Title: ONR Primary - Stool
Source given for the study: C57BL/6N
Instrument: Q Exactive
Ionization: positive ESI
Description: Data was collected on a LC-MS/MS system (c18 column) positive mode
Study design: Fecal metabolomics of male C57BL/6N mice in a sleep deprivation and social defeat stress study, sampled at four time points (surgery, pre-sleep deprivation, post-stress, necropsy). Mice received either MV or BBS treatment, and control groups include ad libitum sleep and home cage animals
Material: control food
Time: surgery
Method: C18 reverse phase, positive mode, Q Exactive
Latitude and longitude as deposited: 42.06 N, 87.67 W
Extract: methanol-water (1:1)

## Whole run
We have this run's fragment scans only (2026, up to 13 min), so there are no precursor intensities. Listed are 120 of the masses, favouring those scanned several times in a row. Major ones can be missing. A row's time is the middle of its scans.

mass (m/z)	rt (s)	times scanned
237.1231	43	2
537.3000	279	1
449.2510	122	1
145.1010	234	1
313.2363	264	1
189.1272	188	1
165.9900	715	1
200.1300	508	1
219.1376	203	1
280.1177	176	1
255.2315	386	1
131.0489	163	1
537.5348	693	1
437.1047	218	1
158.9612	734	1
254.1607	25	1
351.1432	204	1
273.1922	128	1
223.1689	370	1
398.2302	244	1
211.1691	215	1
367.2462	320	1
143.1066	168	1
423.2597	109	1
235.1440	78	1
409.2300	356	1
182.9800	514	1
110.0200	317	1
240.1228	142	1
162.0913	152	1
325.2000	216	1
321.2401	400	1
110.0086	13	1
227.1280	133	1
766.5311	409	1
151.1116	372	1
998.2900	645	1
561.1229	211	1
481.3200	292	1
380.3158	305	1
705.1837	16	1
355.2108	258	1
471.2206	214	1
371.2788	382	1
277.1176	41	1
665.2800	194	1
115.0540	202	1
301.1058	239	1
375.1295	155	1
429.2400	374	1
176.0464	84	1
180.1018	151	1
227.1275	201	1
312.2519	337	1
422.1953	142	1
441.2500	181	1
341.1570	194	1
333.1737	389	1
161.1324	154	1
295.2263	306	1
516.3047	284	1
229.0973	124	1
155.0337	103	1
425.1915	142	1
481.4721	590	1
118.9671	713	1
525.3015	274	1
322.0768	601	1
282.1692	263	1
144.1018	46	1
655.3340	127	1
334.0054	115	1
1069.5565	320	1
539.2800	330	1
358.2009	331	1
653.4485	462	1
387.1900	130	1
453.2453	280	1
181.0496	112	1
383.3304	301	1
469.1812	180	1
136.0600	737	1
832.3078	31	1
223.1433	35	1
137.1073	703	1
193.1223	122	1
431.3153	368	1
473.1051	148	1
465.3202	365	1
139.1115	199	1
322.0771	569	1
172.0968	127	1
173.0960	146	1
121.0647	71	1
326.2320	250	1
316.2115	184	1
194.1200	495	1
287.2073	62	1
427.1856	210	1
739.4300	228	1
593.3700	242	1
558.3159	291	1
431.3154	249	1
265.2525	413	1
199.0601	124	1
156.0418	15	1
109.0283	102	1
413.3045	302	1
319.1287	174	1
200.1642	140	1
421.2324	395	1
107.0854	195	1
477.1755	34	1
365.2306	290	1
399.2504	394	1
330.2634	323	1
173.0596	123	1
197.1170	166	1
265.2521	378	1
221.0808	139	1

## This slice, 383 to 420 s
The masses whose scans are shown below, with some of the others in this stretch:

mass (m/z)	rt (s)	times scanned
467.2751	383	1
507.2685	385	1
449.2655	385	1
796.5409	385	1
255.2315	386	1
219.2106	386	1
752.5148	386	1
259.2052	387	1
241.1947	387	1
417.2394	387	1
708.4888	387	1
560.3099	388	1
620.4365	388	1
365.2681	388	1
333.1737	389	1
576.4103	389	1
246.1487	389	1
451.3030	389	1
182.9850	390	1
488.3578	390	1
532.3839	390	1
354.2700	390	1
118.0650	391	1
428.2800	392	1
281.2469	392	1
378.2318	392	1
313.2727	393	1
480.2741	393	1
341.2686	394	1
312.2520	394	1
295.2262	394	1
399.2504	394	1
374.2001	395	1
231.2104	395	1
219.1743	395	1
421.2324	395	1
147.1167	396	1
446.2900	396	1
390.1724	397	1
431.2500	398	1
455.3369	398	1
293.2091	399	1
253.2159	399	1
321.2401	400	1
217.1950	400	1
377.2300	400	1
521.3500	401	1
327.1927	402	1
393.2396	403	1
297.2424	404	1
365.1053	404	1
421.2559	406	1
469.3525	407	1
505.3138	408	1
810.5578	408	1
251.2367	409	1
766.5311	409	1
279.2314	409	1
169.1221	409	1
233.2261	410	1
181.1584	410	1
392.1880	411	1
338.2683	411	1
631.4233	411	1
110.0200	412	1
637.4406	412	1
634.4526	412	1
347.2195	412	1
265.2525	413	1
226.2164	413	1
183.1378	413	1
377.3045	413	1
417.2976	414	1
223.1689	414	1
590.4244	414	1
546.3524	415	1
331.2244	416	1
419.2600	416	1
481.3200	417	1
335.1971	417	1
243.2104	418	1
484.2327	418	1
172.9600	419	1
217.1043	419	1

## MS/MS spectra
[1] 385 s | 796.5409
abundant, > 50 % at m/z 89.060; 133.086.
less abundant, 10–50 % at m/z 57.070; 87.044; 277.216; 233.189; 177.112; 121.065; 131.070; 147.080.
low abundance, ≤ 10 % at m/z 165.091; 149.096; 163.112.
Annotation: C40H78NO14+; most likely C40H74O14 as [M+NH4]+. No structure assigned. Estimated probability 0.97.
Chance of each structure for C40H74O14 [M+NH4]+:
  Triton X-100.13, CC(C)(C)CC(C)(C)c1ccc(OCCOCCOCCOCCOCCOCCOCCOCCOCCOCCOCCOCCOCCO)cc1: 48%
  CCCCCCCCc1ccc(OCCOCCOCCOCCOCCOCCOCCOCCOCCOCCOCCOCCOCCO)cc1: 15%
  not listed: 37%
Assigned peaks:
  m/z 57.070 C4H9+
  m/z 87.044 C4H7O2+
  m/z 89.060 C4H9O2+
  m/z 121.065 C8H9O+
  m/z 131.070 C6H11O3+
  m/z 133.086 C6H13O3+
  m/z 147.080 C10H11O+
  m/z 177.112 C8H17O4+
  m/z 233.189 C16H25O+
  m/z 277.216 C18H29O2+

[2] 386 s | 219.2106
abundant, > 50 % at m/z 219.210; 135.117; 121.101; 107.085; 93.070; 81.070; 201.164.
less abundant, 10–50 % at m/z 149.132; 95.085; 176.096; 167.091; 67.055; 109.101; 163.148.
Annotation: The ion is C16H27+. Estimated probability 1.00.
Assigned peaks:
  m/z 67.055 C5H7+ (loss of C11H20)
  m/z 81.070 C6H9+ (loss of C10H18)
  m/z 93.070 C7H9+ (loss of C9H18)
  m/z 95.085 C7H11+ (loss of C9H16)
  m/z 107.085 C8H11+ (loss of C8H16)
  m/z 109.101 C8H13+ (loss of C8H14)
  m/z 121.101 C9H13+ (loss of C7H14)
  m/z 135.117 C10H15+ (loss of C6H12)
  m/z 149.132 C11H17+ (loss of C5H10)
  m/z 163.148 C12H19+ (loss of C4H8)
  m/z 219.210 C16H27+ (precursor)

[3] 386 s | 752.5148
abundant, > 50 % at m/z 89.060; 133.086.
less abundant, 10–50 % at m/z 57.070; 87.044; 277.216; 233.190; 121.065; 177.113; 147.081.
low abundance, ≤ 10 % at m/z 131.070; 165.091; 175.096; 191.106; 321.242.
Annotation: [M+NH4]+ of C38H70O13, probably CC(C)(C)CC(C)(C)c1ccc(OCCOCCOCCOCCOCCOCCOCCOCCOCCOCCOCCOCCO)cc1. Estimated probability 0.75. Likely class: Benzene and substituted derivatives.
Chance of each structure for C38H70O13 [M+NH4]+:
  CC(C)(C)CC(C)(C)c1ccc(OCCOCCOCCOCCOCCOCCOCCOCCOCCOCCOCCOCCO)cc1: 75%
  CCCCCCCCc1ccc(OCCOCCOCCOCCOCCOCCOCCOCCOCCOCCOCCOCCO)cc1: 4%
  not listed: 21%
Assigned peaks:
  m/z 57.070 C4H9+ (*C(C)(C)C)
  m/z 87.044 C4H7O2+
  m/z 89.060 C4H9O2+ (*CCOCCO)
  m/z 121.065 C8H9O+
  m/z 131.070 C6H11O3+
  m/z 133.086 C6H13O3+ (*CCOCCOCCO)
  m/z 147.081 C10H11O+
  m/z 165.091 C10H13O2+
  m/z 175.096 C8H15O4+
  m/z 177.113 C8H17O4+ (*CCOCCOCCOCCO)
  m/z 233.190 C16H25O+ (*CCOc1ccc(C(C)(C)CC(C)(C)C)cc1)
  m/z 277.216 C18H29O2+ (*CCOCCOc1ccc(C(C)(C)CC(C)(C)C)cc1)

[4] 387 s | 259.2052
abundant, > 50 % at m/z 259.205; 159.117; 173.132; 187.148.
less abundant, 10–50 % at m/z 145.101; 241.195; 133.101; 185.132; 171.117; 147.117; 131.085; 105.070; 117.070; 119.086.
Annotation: The ion is C18H27O+. Estimated probability 1.00.
Assigned peaks:
  m/z 105.070 C8H9+ (loss of C10H18O)
  m/z 117.070 C9H9+ (loss of C9H18O)
  m/z 119.086 C9H11+ (loss of C9H16O)
  m/z 131.085 C10H11+ (loss of C8H16O)
  m/z 133.101 C10H13+ (loss of C8H14O)
  m/z 145.101 C11H13+ (loss of C7H14O)
  m/z 147.117 C11H15+ (loss of C7H12O)
  m/z 159.117 C12H15+ (loss of C6H12O)
  m/z 171.117 C13H15+ (loss of C5H12O)
  m/z 173.132 C13H17+ (loss of C5H10O)
  m/z 185.132 C14H17+ (loss of C4H10O)
  m/z 187.148 C14H19+ (loss of C4H8O)
  m/z 241.195 C18H25+ (loss of H2O)
  m/z 259.205 C18H27O+ (precursor)

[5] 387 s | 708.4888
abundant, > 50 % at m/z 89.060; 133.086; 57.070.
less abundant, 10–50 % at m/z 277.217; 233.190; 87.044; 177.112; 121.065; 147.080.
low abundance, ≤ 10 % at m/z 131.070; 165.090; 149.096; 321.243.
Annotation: [M+NH4]+ of C36H66O12, probably Octoxynol-11, CC(C)(C)CC(C)(C)c1ccc(OCCOCCOCCOCCOCCOCCOCCOCCOCCOCCOCCO)cc1. Estimated probability 0.76. Likely class: Benzene and substituted derivatives.
Chance of each structure for C36H66O12 [M+NH4]+:
  Octoxynol-11, CC(C)(C)CC(C)(C)c1ccc(OCCOCCOCCOCCOCCOCCOCCOCCOCCOCCOCCO)cc1: 76%
  CCCCCCCCc1ccc(OCCOCCOCCOCCOCCOCCOCCOCCOCCOCCOCCO)cc1: 3%
  not listed: 21%
Assigned peaks:
  m/z 57.070 C4H9+ (*C(C)(C)C)
  m/z 87.044 C4H7O2+
  m/z 89.060 C4H9O2+ (*CCOCCO)
  m/z 121.065 C8H9O+
  m/z 131.070 C6H11O3+
  m/z 133.086 C6H13O3+ (*CCOCCOCCO)
  m/z 147.080 C10H11O+
  m/z 165.090 C10H13O2+
  m/z 177.112 C8H17O4+ (*CCOCCOCCOCCO)
  m/z 233.190 C16H25O+ (*CCOc1ccc(C(C)(C)CC(C)(C)C)cc1)
  m/z 277.217 C18H29O2+ (*CCOCCOc1ccc(C(C)(C)CC(C)(C)C)cc1)

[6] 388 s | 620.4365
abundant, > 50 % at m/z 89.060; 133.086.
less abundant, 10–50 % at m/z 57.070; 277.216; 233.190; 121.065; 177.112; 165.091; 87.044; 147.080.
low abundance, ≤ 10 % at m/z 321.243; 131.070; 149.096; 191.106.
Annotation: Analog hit: Nonoxynol-9 | CCCCCCCCCc1ccc(OCCOCCOCCOCCOCCOCCOCCOCCOCCO)cc1 | [M+NH4]+ | delta -14.0157 | -CH2. Formula C32H58O10, [M+NH4]+. Likely change: one CH2 fewer (demethylated form or lower homolog). The link is tentative.
Assigned peaks:
  m/z 57.070 C4H9+
  m/z 87.044 C4H7O2+
  m/z 89.060 C4H9O2+
  m/z 121.065 C8H9O+
  m/z 131.070 C6H11O3+
  m/z 133.086 C6H13O3+
  m/z 147.080 C10H11O+
  m/z 149.096 C10H13O+
  m/z 165.091 C10H13O2+
  m/z 177.112 C8H17O4+
  m/z 191.106 C12H15O2+
  m/z 233.190 C16H25O+
  m/z 277.216 C18H29O2+
  m/z 321.243 C20H33O3+

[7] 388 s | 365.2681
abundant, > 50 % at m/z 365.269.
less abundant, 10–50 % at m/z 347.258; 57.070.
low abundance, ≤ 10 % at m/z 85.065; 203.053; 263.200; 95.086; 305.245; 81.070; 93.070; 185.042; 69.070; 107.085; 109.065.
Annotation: The ion is C22H37O4+. Estimated probability 0.99.
Assigned peaks:
  m/z 57.070 C4H9+
  m/z 69.070 C5H9+
  m/z 81.070 C6H9+
  m/z 85.065 C5H9O+
  m/z 93.070 C7H9+
  m/z 95.086 C7H11+
  m/z 107.085 C8H11+
  m/z 109.065 C7H9O+
  m/z 263.200 C17H27O2+ (loss of C5H10O2)
  m/z 347.258 C22H35O3+ (loss of H2O)
  m/z 365.269 C22H37O4+ (precursor)

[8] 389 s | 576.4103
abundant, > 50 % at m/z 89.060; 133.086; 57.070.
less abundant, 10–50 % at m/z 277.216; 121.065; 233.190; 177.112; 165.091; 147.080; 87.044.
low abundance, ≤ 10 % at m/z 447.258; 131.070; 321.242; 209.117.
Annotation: Tentatively Anapoe-X-114, CC(C)(C)CC(C)(C)c1ccc(OCCOCCOCCOCCOCCOCCOCCOCCO)cc1 (C30H54O9, [M+NH4]+). Estimated probability 0.54.
Chance of each structure for C30H54O9 [M+NH4]+:
  Anapoe-X-114, CC(C)(C)CC(C)(C)c1ccc(OCCOCCOCCOCCOCCOCCOCCOCCO)cc1: 54%
  CCCCCCCCc1ccc(OCCOCCOCCOCCOCCOCCOCCOCCO)cc1: 11%
  not listed: 35%
Assigned peaks:
  m/z 57.070 C4H9+
  m/z 87.044 C4H7O2+
  m/z 89.060 C4H9O2+
  m/z 121.065 C8H9O+
  m/z 131.070 C6H11O3+
  m/z 133.086 C6H13O3+
  m/z 147.080 C10H11O+
  m/z 165.091 C10H13O2+
  m/z 177.112 C8H17O4+
  m/z 209.117 C12H17O3+
  m/z 233.190 C16H25O+
  m/z 277.216 C18H29O2+
  m/z 447.258 C22H39O9+ (loss of C8H19N)

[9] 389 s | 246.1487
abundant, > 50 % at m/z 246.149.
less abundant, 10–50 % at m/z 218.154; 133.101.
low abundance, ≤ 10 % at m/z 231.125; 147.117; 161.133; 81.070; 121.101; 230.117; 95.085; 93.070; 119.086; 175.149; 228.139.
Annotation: The ion is C15H20NO2+. Estimated probability 0.99.
Assigned peaks:
  m/z 81.070 C6H9+ (loss of C9H11NO2)
  m/z 93.070 C7H9+ (loss of C8H11NO2)
  m/z 95.085 C7H11+ (loss of C8H9NO2)
  m/z 119.086 C9H11+ (loss of C6H9NO2)
  m/z 121.101 C9H13+ (loss of C6H7NO2)
  m/z 133.101 C10H13+ (loss of C5H7NO2)
  m/z 147.117 C11H15+ (loss of C4H5NO2)
  m/z 161.133 C12H17+ (loss of C3H3NO2)
  m/z 175.149 C13H19+ (loss of C2HNO2)
  m/z 218.154 C14H20NO+ (loss of CO)
  m/z 230.117 C14H16NO2+ (loss of CH4)
  m/z 231.125 C14H17NO2+•
  m/z 246.149 C15H20NO2+ (precursor)

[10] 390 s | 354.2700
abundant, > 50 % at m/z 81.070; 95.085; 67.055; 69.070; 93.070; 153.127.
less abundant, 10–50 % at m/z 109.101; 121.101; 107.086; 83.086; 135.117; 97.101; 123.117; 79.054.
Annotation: Fragments with one fitting formula: 153.127 C10H17O+, 135.117 C10H15+, 123.117 C9H15+, 121.101 C9H13+, 109.101 C8H13+, 107.086 C8H11+, 97.101 C7H13+, 95.085 C7H11+, 93.070 C7H9+, 83.086 C6H11+, 81.070 C6H9+, 79.054 C6H7+, 69.070 C5H9+, 67.055 C5H7+. No formula scored well. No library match.

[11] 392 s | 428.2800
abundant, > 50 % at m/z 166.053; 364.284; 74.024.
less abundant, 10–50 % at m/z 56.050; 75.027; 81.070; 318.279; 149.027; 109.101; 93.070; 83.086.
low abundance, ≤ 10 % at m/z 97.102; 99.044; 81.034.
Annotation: C23H42NO4S+; most likely C23H41NO4S as [M+H]+. No structure assigned. Estimated probability 0.95. Likely class: Carboxylic acids and derivatives.
Assigned peaks:
  m/z 56.050 C3H6N+
  m/z 74.024 C2H4NO2+
  m/z 81.034 C5H5O+
  m/z 81.070 C6H9+
  m/z 83.086 C6H11+
  m/z 93.070 C7H9+
  m/z 97.102 C7H13+
  m/z 99.044 C5H7O2+
  m/z 109.101 C8H13+
  m/z 149.027 C5H9O3S+
  m/z 166.053 C5H12NO3S+
  m/z 318.279 C21H36NO+ (loss of C2H6O3S)
  m/z 364.284 C22H38NO3+ (loss of CH4OS)

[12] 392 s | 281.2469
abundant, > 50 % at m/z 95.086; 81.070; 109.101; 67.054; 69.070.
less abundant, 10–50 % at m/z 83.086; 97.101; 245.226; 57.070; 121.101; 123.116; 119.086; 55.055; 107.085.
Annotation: The ion is C18H33O2+. Estimated probability 1.00.
Assigned peaks:
  m/z 55.055 C4H7+
  m/z 57.070 C4H9+
  m/z 67.054 C5H7+
  m/z 69.070 C5H9+
  m/z 81.070 C6H9+
  m/z 83.086 C6H11+ (loss of C12H22O2)
  m/z 95.086 C7H11+ (loss of C11H22O2)
  m/z 97.101 C7H13+ (loss of C11H20O2)
  m/z 107.085 C8H11+ (loss of C10H22O2)
  m/z 109.101 C8H13+ (loss of C10H20O2)
  m/z 119.086 C9H11+
  m/z 121.101 C9H13+ (loss of C9H20O2)
  m/z 123.116 C9H15+ (loss of C9H18O2)
  m/z 245.226 C18H29+ (loss of 2 H2O)

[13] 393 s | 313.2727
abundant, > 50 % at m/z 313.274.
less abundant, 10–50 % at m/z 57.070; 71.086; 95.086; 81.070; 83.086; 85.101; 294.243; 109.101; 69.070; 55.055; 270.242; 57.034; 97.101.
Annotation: The ion is C19H37O3+. Estimated probability 1.00.
Assigned peaks:
  m/z 55.055 C4H7+
  m/z 57.034 C3H5O+
  m/z 57.070 C4H9+
  m/z 69.070 C5H9+
  m/z 71.086 C5H11+
  m/z 81.070 C6H9+
  m/z 83.086 C6H11+
  m/z 85.101 C6H13+
  m/z 95.086 C7H11+
  m/z 97.101 C7H13+
  m/z 109.101 C8H13+
  m/z 313.274 C19H37O3+ (precursor)

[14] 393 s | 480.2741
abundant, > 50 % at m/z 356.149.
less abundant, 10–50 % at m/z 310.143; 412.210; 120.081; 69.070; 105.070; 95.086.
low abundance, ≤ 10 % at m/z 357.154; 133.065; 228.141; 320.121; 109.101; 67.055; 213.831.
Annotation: Formula candidates: C29H38NO5+ 0.85. Top candidate: [M+H]+ of C29H37NO5. Assuming C29H38NO5+: fragments: 356.149 C20H22NO5+, 310.143 C19H20NO3+, 133.065 C9H9O+, 120.081 C8H10N+, 105.070 C8H9+, 95.086 C7H11+, 69.070 C5H9+. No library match.

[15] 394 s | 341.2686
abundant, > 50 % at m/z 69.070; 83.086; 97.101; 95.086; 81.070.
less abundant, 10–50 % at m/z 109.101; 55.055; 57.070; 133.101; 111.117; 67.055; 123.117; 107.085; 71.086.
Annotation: The ion is C20H37O4+. Estimated probability 1.00.
Assigned peaks:
  m/z 55.055 C4H7+
  m/z 57.070 C4H9+
  m/z 67.055 C5H7+
  m/z 69.070 C5H9+
  m/z 71.086 C5H11+
  m/z 81.070 C6H9+
  m/z 83.086 C6H11+
  m/z 95.086 C7H11+
  m/z 97.101 C7H13+
  m/z 107.085 C8H11+
  m/z 109.101 C8H13+
  m/z 111.117 C8H15+
  m/z 123.117 C9H15+
  m/z 133.101 C10H13+

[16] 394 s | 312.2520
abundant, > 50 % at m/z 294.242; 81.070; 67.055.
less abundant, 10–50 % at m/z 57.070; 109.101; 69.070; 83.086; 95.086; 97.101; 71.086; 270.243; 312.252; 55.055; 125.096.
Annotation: The ion is C18H34NO3+. Estimated probability 0.97.
Assigned peaks:
  m/z 55.055 C4H7+
  m/z 57.070 C4H9+
  m/z 67.055 C5H7+
  m/z 69.070 C5H9+
  m/z 71.086 C5H11+
  m/z 81.070 C6H9+
  m/z 83.086 C6H11+
  m/z 95.086 C7H11+
  m/z 97.101 C7H13+
  m/z 109.101 C8H13+
  m/z 125.096 C8H13O+ (loss of C10H21NO2)
  m/z 270.243 C16H32NO2+ (loss of C2H2O)
  m/z 294.242 C18H32NO2+ (loss of H2O)
  m/z 312.252 C18H34NO3+ (precursor)

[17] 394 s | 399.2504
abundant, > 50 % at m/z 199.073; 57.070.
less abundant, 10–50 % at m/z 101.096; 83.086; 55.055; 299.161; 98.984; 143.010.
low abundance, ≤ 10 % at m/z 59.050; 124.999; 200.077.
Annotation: [M+H]+ of C18H39O7P: Tri(butoxyethyl)phosphate, CCCCOCCOP(=O)(OCCOCCCC)OCCOCCCC. Estimated probability 0.97.
Chance of each structure for C18H39O7P [M+H]+:
  Tri(butoxyethyl)phosphate, CCCCOCCOP(=O)(OCCOCCCC)OCCOCCCC: 97%
  not listed: 3%
Assigned peaks:
  m/z 55.055 C4H7+
  m/z 57.070 C4H9+ (*CCCC)
  m/z 59.050 C3H7O+
  m/z 83.086 C6H11+
  m/z 98.984 H4O4P+
  m/z 101.096 C6H13O+ (*CCOCCCC)
  m/z 124.999 C2H6O4P+
  m/z 143.010 C2H8O5P+
  m/z 199.073 C6H16O5P+
  m/z 299.161 C12H28O6P+ (*OP(=O)(OCCOCCCC)OCCOCCCC)

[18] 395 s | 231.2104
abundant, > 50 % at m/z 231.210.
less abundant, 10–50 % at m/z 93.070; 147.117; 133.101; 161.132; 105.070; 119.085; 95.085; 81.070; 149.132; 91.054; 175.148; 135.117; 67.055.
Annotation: The ion is C17H27+. Estimated probability 1.00.
Assigned peaks:
  m/z 67.055 C5H7+ (loss of C12H20)
  m/z 81.070 C6H9+ (loss of C11H18)
  m/z 91.054 C7H7+ (loss of C10H20)
  m/z 93.070 C7H9+ (loss of C10H18)
  m/z 95.085 C7H11+ (loss of C10H16)
  m/z 105.070 C8H9+ (loss of C9H18)
  m/z 119.085 C9H11+ (loss of C8H16)
  m/z 133.101 C10H13+ (loss of C7H14)
  m/z 135.117 C10H15+ (loss of C7H12)
  m/z 147.117 C11H15+ (loss of C6H12)
  m/z 149.132 C11H17+ (loss of C6H10)
  m/z 161.132 C12H17+ (loss of C5H10)
  m/z 175.148 C13H19+ (loss of C4H8)
  m/z 231.210 C17H27+ (precursor)

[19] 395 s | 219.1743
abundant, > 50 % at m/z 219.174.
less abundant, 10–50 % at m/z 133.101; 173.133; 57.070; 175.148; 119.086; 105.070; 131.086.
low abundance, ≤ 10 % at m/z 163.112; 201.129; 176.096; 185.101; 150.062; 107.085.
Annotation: The ion is C15H23O+. Estimated probability 1.00.
Chance of each structure for C15H24O2 [M+H-H2O]+:
  3,5-Di-tert-butyl-4-hydroxybenzyl alcohol, CC(C)(C)c1cc(CO)cc(C(C)(C)C)c1O: 12%
  2,6-di-tert-butyl-4-methoxyphenol, COc1cc(C(C)(C)C)c(O)c(C(C)(C)C)c1: 3%
  not listed: 85%
Assigned peaks:
  m/z 57.070 C4H9+ (loss of C11H14O)
  m/z 105.070 C8H9+ (loss of C7H14O)
  m/z 107.085 C8H11+ (loss of C7H12O)
  m/z 119.086 C9H11+ (loss of C6H12O)
  m/z 131.086 C10H11+ (loss of C5H12O)
  m/z 133.101 C10H13+ (loss of C5H10O)
  m/z 163.112 C11H15O+ (loss of C4H8)
  m/z 173.133 C13H17+ (loss of C2H6O)
  m/z 175.148 C13H19+ (loss of C2H4O)
  m/z 219.174 C15H23O+ (precursor)

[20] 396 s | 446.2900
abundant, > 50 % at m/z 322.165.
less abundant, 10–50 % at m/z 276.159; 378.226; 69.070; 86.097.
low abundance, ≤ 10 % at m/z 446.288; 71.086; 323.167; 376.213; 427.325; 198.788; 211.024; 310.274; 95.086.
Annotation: Formula candidates: C26H40NO5+ 0.85. Assuming C26H40NO5+: peaks explained: 378.226 C21H32NO5+, 376.213 C21H30NO5+, 322.165 C17H24NO5+, 276.159 C16H22NO3+, 86.097 C5H12N+, 71.086 C5H11+, 69.070 C5H9+. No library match.

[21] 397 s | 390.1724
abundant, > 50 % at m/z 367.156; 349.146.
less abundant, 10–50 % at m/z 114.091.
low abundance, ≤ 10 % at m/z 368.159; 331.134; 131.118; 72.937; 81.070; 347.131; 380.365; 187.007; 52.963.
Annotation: Fragments with one fitting formula: 131.118 C6H15N2O+, 114.091 C6H12NO+. No formula scored well. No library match.

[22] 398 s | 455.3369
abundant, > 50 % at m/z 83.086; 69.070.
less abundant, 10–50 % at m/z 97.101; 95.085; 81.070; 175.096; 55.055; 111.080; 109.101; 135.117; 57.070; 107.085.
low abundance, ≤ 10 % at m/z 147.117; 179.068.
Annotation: Formula candidates: C26H47O6+ 0.70. Top candidate: [M+H]+ of C26H46O6. Assuming C26H47O6+: assigned product ions: 175.096 C8H15O4+, 147.117 C11H15+, 135.117 C10H15+, 111.080 C7H11O+, 109.101 C8H13+, 107.085 C8H11+, 97.101 C7H13+, 95.085 C7H11+, 83.086 C6H11+, 81.070 C6H9+, 69.070 C5H9+, 57.070 C4H9+, 55.055 C4H7+. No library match.

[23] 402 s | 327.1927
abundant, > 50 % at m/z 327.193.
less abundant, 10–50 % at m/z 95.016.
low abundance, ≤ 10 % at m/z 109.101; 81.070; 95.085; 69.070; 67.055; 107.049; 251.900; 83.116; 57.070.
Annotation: Fragments with one fitting formula: 109.101 C8H13+, 107.049 C7H7O+, 95.085 C7H11+, 81.070 C6H9+, 69.070 C5H9+, 67.055 C5H7+, 57.070 C4H9+. No formula scored well. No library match.

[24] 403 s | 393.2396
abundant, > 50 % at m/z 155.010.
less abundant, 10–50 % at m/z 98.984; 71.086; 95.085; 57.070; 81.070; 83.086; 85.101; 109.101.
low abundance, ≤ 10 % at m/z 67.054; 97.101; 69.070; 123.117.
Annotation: The ion is C19H38O6P+. Estimated probability 1.00.
Assigned peaks:
  m/z 57.070 C4H9+
  m/z 67.054 C5H7+
  m/z 69.070 C5H9+
  m/z 71.086 C5H11+
  m/z 81.070 C6H9+
  m/z 83.086 C6H11+
  m/z 85.101 C6H13+
  m/z 95.085 C7H11+
  m/z 97.101 C7H13+
  m/z 98.984 H4O4P+
  m/z 109.101 C8H13+
  m/z 123.117 C9H15+
  m/z 155.010 C3H8O5P+

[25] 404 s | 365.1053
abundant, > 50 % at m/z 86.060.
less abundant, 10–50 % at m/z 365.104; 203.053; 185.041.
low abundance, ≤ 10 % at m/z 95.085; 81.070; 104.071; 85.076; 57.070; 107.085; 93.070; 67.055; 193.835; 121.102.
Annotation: Losses from the precursor: C6H10O5 to 203.053, C6H12O6 to 185.041. Fragments with one fitting formula: 104.071 C4H10NO2+, 95.085 C7H11+, 86.060 C4H8NO+, 81.070 C6H9+. No formula scored well. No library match.

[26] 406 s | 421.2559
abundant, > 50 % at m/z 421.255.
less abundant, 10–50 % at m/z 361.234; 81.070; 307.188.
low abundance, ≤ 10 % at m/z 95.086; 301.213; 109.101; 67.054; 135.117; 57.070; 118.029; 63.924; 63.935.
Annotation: C22H38NaO6+; most likely C22H38O6 as [M+Na]+. No structure assigned. Estimated probability 0.96.
Assigned peaks:
  m/z 57.070 C4H9+
  m/z 67.054 C5H7+
  m/z 81.070 C6H9+
  m/z 95.086 C7H11+
  m/z 109.101 C8H13+
  m/z 135.117 C10H15+
  m/z 301.213 C18H30NaO2+ (loss of C4H8O4)
  m/z 307.188 C16H28NaO4+ (loss of C6H10O2)
  m/z 361.234 C20H34NaO4+ (loss of C2H4O2)
  m/z 421.255 C22H38NaO6+ (precursor)

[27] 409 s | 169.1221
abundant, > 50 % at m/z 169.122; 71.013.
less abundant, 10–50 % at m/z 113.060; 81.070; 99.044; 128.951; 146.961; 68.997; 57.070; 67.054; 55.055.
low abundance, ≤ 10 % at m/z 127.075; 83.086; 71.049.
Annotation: The ion is C10H17O2+. Estimated probability 1.00.
Assigned peaks:
  m/z 55.055 C4H7+ (loss of C6H10O2)
  m/z 57.070 C4H9+ (loss of C6H8O2)
  m/z 67.054 C5H7+ (loss of C5H10O2)
  m/z 68.997 C3HO2+ (loss of C7H16)
  m/z 71.013 C3H3O2+ (loss of C7H14)
  m/z 71.049 C4H7O+ (loss of C6H10O)
  m/z 81.070 C6H9+ (loss of C4H8O2)
  m/z 83.086 C6H11+ (loss of C4H6O2)
  m/z 99.044 C5H7O2+ (loss of C5H10)
  m/z 113.060 C6H9O2+ (loss of C4H8)
  m/z 127.075 C7H11O2+ (loss of C3H6)
  m/z 169.122 C10H17O2+ (precursor)

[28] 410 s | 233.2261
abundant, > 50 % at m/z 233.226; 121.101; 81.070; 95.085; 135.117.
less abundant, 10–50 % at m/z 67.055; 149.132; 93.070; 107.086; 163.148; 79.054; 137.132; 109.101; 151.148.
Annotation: The ion is C17H29+. Estimated probability 1.00.
Assigned peaks:
  m/z 67.055 C5H7+ (loss of C12H22)
  m/z 79.054 C6H7+ (loss of C11H22)
  m/z 81.070 C6H9+ (loss of C11H20)
  m/z 93.070 C7H9+ (loss of C10H20)
  m/z 95.085 C7H11+ (loss of C10H18)
  m/z 107.086 C8H11+ (loss of C9H18)
  m/z 109.101 C8H13+ (loss of C9H16)
  m/z 121.101 C9H13+ (loss of C8H16)
  m/z 135.117 C10H15+ (loss of C7H14)
  m/z 137.132 C10H17+ (loss of C7H12)
  m/z 149.132 C11H17+ (loss of C6H12)
  m/z 151.148 C11H19+ (loss of C6H10)
  m/z 163.148 C12H19+ (loss of C5H10)
  m/z 233.226 C17H29+ (precursor)

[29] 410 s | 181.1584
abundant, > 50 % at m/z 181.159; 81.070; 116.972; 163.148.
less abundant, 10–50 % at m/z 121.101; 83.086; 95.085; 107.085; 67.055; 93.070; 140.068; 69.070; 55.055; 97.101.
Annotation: The ion is C12H21O+. Estimated probability 1.00.
Assigned peaks:
  m/z 55.055 C4H7+ (loss of C8H14O)
  m/z 67.055 C5H7+ (loss of C7H14O)
  m/z 69.070 C5H9+ (loss of C7H12O)
  m/z 81.070 C6H9+ (loss of C6H12O)
  m/z 83.086 C6H11+ (loss of C6H10O)
  m/z 93.070 C7H9+ (loss of C5H12O)
  m/z 95.085 C7H11+ (loss of C5H10O)
  m/z 97.101 C7H13+ (loss of C5H8O)
  m/z 107.085 C8H11+ (loss of C4H10O)
  m/z 121.101 C9H13+ (loss of C3H8O)
  m/z 163.148 C12H19+ (loss of H2O)
  m/z 181.159 C12H21O+ (precursor)

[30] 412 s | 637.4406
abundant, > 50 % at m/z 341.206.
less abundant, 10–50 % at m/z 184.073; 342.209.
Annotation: Formula candidates: C35H61N2O8+ 0.20. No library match.

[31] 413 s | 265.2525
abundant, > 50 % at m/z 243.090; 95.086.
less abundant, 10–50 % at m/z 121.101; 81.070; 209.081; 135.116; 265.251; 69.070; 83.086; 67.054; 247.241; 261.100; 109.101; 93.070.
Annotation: The ion is C18H33O+. Estimated probability 1.00. Likely class: Fatty Acyls.
Assigned peaks:
  m/z 67.054 C5H7+ (loss of C13H26O)
  m/z 69.070 C5H9+ (loss of C13H24O)
  m/z 81.070 C6H9+ (loss of C12H24O)
  m/z 83.086 C6H11+ (loss of C12H22O)
  m/z 93.070 C7H9+ (loss of C11H24O)
  m/z 95.086 C7H11+ (loss of C11H22O)
  m/z 109.101 C8H13+ (loss of C10H20O)
  m/z 121.101 C9H13+ (loss of C9H20O)
  m/z 135.116 C10H15+ (loss of C8H18O)
  m/z 247.241 C18H31+ (loss of H2O)
  m/z 265.251 C18H33O+ (precursor)

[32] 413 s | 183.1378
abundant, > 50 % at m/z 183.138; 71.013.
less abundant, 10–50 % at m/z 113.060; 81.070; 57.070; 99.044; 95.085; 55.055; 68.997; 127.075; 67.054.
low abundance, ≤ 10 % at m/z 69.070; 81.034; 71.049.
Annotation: The ion is C11H19O2+. Estimated probability 1.00.
Assigned peaks:
  m/z 55.055 C4H7+ (loss of C7H12O2)
  m/z 57.070 C4H9+ (loss of C7H10O2)
  m/z 67.054 C5H7+ (loss of C6H12O2)
  m/z 68.997 C3HO2+ (loss of C8H18)
  m/z 69.070 C5H9+ (loss of C6H10O2)
  m/z 71.013 C3H3O2+ (loss of C8H16)
  m/z 71.049 C4H7O+ (loss of C7H12O)
  m/z 81.034 C5H5O+ (loss of C6H14O)
  m/z 81.070 C6H9+ (loss of C5H10O2)
  m/z 95.085 C7H11+ (loss of C4H8O2)
  m/z 99.044 C5H7O2+ (loss of C6H12)
  m/z 113.060 C6H9O2+ (loss of C5H10)
  m/z 127.075 C7H11O2+ (loss of C4H8)
  m/z 183.138 C11H19O2+ (precursor)

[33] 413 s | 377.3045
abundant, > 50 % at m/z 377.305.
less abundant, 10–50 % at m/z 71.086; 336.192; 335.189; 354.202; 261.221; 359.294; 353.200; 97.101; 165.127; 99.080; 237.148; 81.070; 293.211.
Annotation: The ion is C24H41O3+. Estimated probability 0.92.
Assigned peaks:
  m/z 71.086 C5H11+
  m/z 81.070 C6H9+
  m/z 97.101 C7H13+
  m/z 99.080 C6H11O+
  m/z 165.127 C11H17O+
  m/z 237.148 C14H21O3+ (loss of C10H20)
  m/z 261.221 C18H29O+ (loss of C6H12O2)
  m/z 293.211 C18H29O3+ (loss of C6H12)
  m/z 359.294 C24H39O2+ (loss of H2O)
  m/z 377.305 C24H41O3+ (precursor)

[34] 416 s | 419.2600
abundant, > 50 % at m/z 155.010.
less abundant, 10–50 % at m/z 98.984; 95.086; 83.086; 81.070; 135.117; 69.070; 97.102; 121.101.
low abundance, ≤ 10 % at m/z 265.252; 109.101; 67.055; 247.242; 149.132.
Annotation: Fragments with one fitting formula: 149.132 C11H17+, 135.117 C10H15+, 121.101 C9H13+, 109.101 C8H13+, 97.102 C7H13+, 95.086 C7H11+, 83.086 C6H11+, 81.070 C6H9+, 69.070 C5H9+, 67.055 C5H7+. No formula scored well. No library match.

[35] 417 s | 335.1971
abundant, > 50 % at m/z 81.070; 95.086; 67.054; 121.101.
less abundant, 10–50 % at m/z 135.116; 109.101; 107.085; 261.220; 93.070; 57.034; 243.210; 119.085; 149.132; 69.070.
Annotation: Best formula C18H32O3 as [M+K]+; not identified further.
Assigned peaks:
  m/z 57.034 C3H5O+
  m/z 67.054 C5H7+
  m/z 69.070 C5H9+
  m/z 81.070 C6H9+
  m/z 93.070 C7H9+
  m/z 95.086 C7H11+
  m/z 107.085 C8H11+
  m/z 109.101 C8H13+
  m/z 119.085 C9H11+
  m/z 121.101 C9H13+
  m/z 135.116 C10H15+
  m/z 149.132 C11H17+ (loss of C7H15KO3)
  m/z 243.210 C18H27+
  m/z 261.220 C18H29O+

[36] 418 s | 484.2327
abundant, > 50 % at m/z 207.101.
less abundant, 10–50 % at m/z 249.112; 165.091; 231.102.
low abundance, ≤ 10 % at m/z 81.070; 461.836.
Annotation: Formula candidates: C27H34NO7+ 0.88. Assuming C27H34NO7+: fragment formulas: 249.112 C14H17O4+, 231.102 C14H15O3+, 207.101 C12H15O3+, 165.091 C10H13O2+. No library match.

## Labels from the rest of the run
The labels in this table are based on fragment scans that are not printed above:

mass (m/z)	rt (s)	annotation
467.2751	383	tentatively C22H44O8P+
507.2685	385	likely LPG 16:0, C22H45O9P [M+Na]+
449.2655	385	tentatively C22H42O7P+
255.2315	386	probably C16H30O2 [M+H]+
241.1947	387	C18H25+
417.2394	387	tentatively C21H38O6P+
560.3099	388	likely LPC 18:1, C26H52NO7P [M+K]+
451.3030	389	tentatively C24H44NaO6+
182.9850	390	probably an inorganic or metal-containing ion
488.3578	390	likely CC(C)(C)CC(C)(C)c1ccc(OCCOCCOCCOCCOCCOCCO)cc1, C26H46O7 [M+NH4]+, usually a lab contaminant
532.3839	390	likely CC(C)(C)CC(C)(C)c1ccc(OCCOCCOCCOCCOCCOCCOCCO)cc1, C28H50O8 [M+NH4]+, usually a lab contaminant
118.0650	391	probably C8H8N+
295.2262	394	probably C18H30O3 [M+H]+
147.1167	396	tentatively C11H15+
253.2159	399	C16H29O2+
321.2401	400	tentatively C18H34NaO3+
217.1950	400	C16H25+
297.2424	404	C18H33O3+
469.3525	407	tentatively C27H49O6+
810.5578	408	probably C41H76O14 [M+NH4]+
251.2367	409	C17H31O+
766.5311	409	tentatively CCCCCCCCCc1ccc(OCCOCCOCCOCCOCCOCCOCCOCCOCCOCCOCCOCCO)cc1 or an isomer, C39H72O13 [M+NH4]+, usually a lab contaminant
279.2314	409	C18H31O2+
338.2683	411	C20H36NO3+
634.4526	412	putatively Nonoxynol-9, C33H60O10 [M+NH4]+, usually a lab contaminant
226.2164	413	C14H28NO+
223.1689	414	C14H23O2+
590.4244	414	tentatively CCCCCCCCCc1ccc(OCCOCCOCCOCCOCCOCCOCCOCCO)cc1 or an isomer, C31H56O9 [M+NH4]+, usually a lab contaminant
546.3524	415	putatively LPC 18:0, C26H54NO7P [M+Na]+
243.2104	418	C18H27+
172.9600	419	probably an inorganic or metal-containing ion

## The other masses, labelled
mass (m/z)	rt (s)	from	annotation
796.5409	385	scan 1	probably C40H74O14 [M+NH4]+
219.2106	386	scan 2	C16H27+
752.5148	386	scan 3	likely CC(C)(C)CC(C)(C)c1ccc(OCCOCCOCCOCCOCCOCCOCCOCCOCCOCCOCCOCCO)cc1, C38H70O13 [M+NH4]+, usually a lab contaminant
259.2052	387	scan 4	C18H27O+
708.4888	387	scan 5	likely Octoxynol-11, C36H66O12 [M+NH4]+, usually a lab contaminant
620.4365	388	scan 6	probably C32H58O10 [M+NH4]+
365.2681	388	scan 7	C22H37O4+
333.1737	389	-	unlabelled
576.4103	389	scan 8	tentatively Anapoe-X-114, C30H54O9 [M+NH4]+, usually a lab contaminant
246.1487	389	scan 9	C15H20NO2+
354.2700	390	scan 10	unlabelled
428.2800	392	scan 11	probably C23H41NO4S [M+H]+
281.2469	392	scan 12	C18H33O2+
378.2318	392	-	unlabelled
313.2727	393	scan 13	C19H37O3+
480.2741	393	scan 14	unlabelled
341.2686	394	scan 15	C20H37O4+
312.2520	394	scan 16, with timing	probably [M+NH4]+ of the molecule that gives 295.2262 (C18H30O3)
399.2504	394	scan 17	Tri(butoxyethyl)phosphate, C18H39O7P [M+H]+, usually a lab contaminant
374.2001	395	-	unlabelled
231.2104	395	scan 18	C17H27+
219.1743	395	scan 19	C15H23O+
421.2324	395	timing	probably [M+Na]+ of the molecule that gives 399.2504 (Tri(butoxyethyl)phosphate), usually a lab contaminant
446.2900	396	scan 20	unlabelled
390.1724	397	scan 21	unlabelled
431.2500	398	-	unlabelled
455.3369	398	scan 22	unlabelled
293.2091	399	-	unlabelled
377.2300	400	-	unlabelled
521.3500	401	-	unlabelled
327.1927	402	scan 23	unlabelled
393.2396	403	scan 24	C19H38O6P+
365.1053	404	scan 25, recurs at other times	unlabelled (perhaps background, or a peak's tail)
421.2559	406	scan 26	probably C22H38O6 [M+Na]+
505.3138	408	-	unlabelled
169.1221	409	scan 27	C10H17O2+
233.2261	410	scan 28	C17H29+
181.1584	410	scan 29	C12H21O+
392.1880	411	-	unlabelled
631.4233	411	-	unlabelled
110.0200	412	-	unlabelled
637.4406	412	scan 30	unlabelled
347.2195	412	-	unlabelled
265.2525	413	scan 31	C18H33O+
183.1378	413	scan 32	C11H19O2+
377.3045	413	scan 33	C24H41O3+
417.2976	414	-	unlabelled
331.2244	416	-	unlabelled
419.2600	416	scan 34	unlabelled
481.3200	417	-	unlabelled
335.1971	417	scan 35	probably C18H32O3 [M+K]+
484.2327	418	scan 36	unlabelled
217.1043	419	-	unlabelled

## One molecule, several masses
- At 394 s, 2 masses probably come from one molecule, C18H30O3: 295.2262 [M+H]+ and 312.2520 [M+NH4]+.
- At 394 s, 2 masses probably come from one molecule, Tri(butoxyethyl)phosphate (C18H39O7P), usually a lab contaminant: 399.2504 [M+H]+ and 421.2324 [M+Na]+.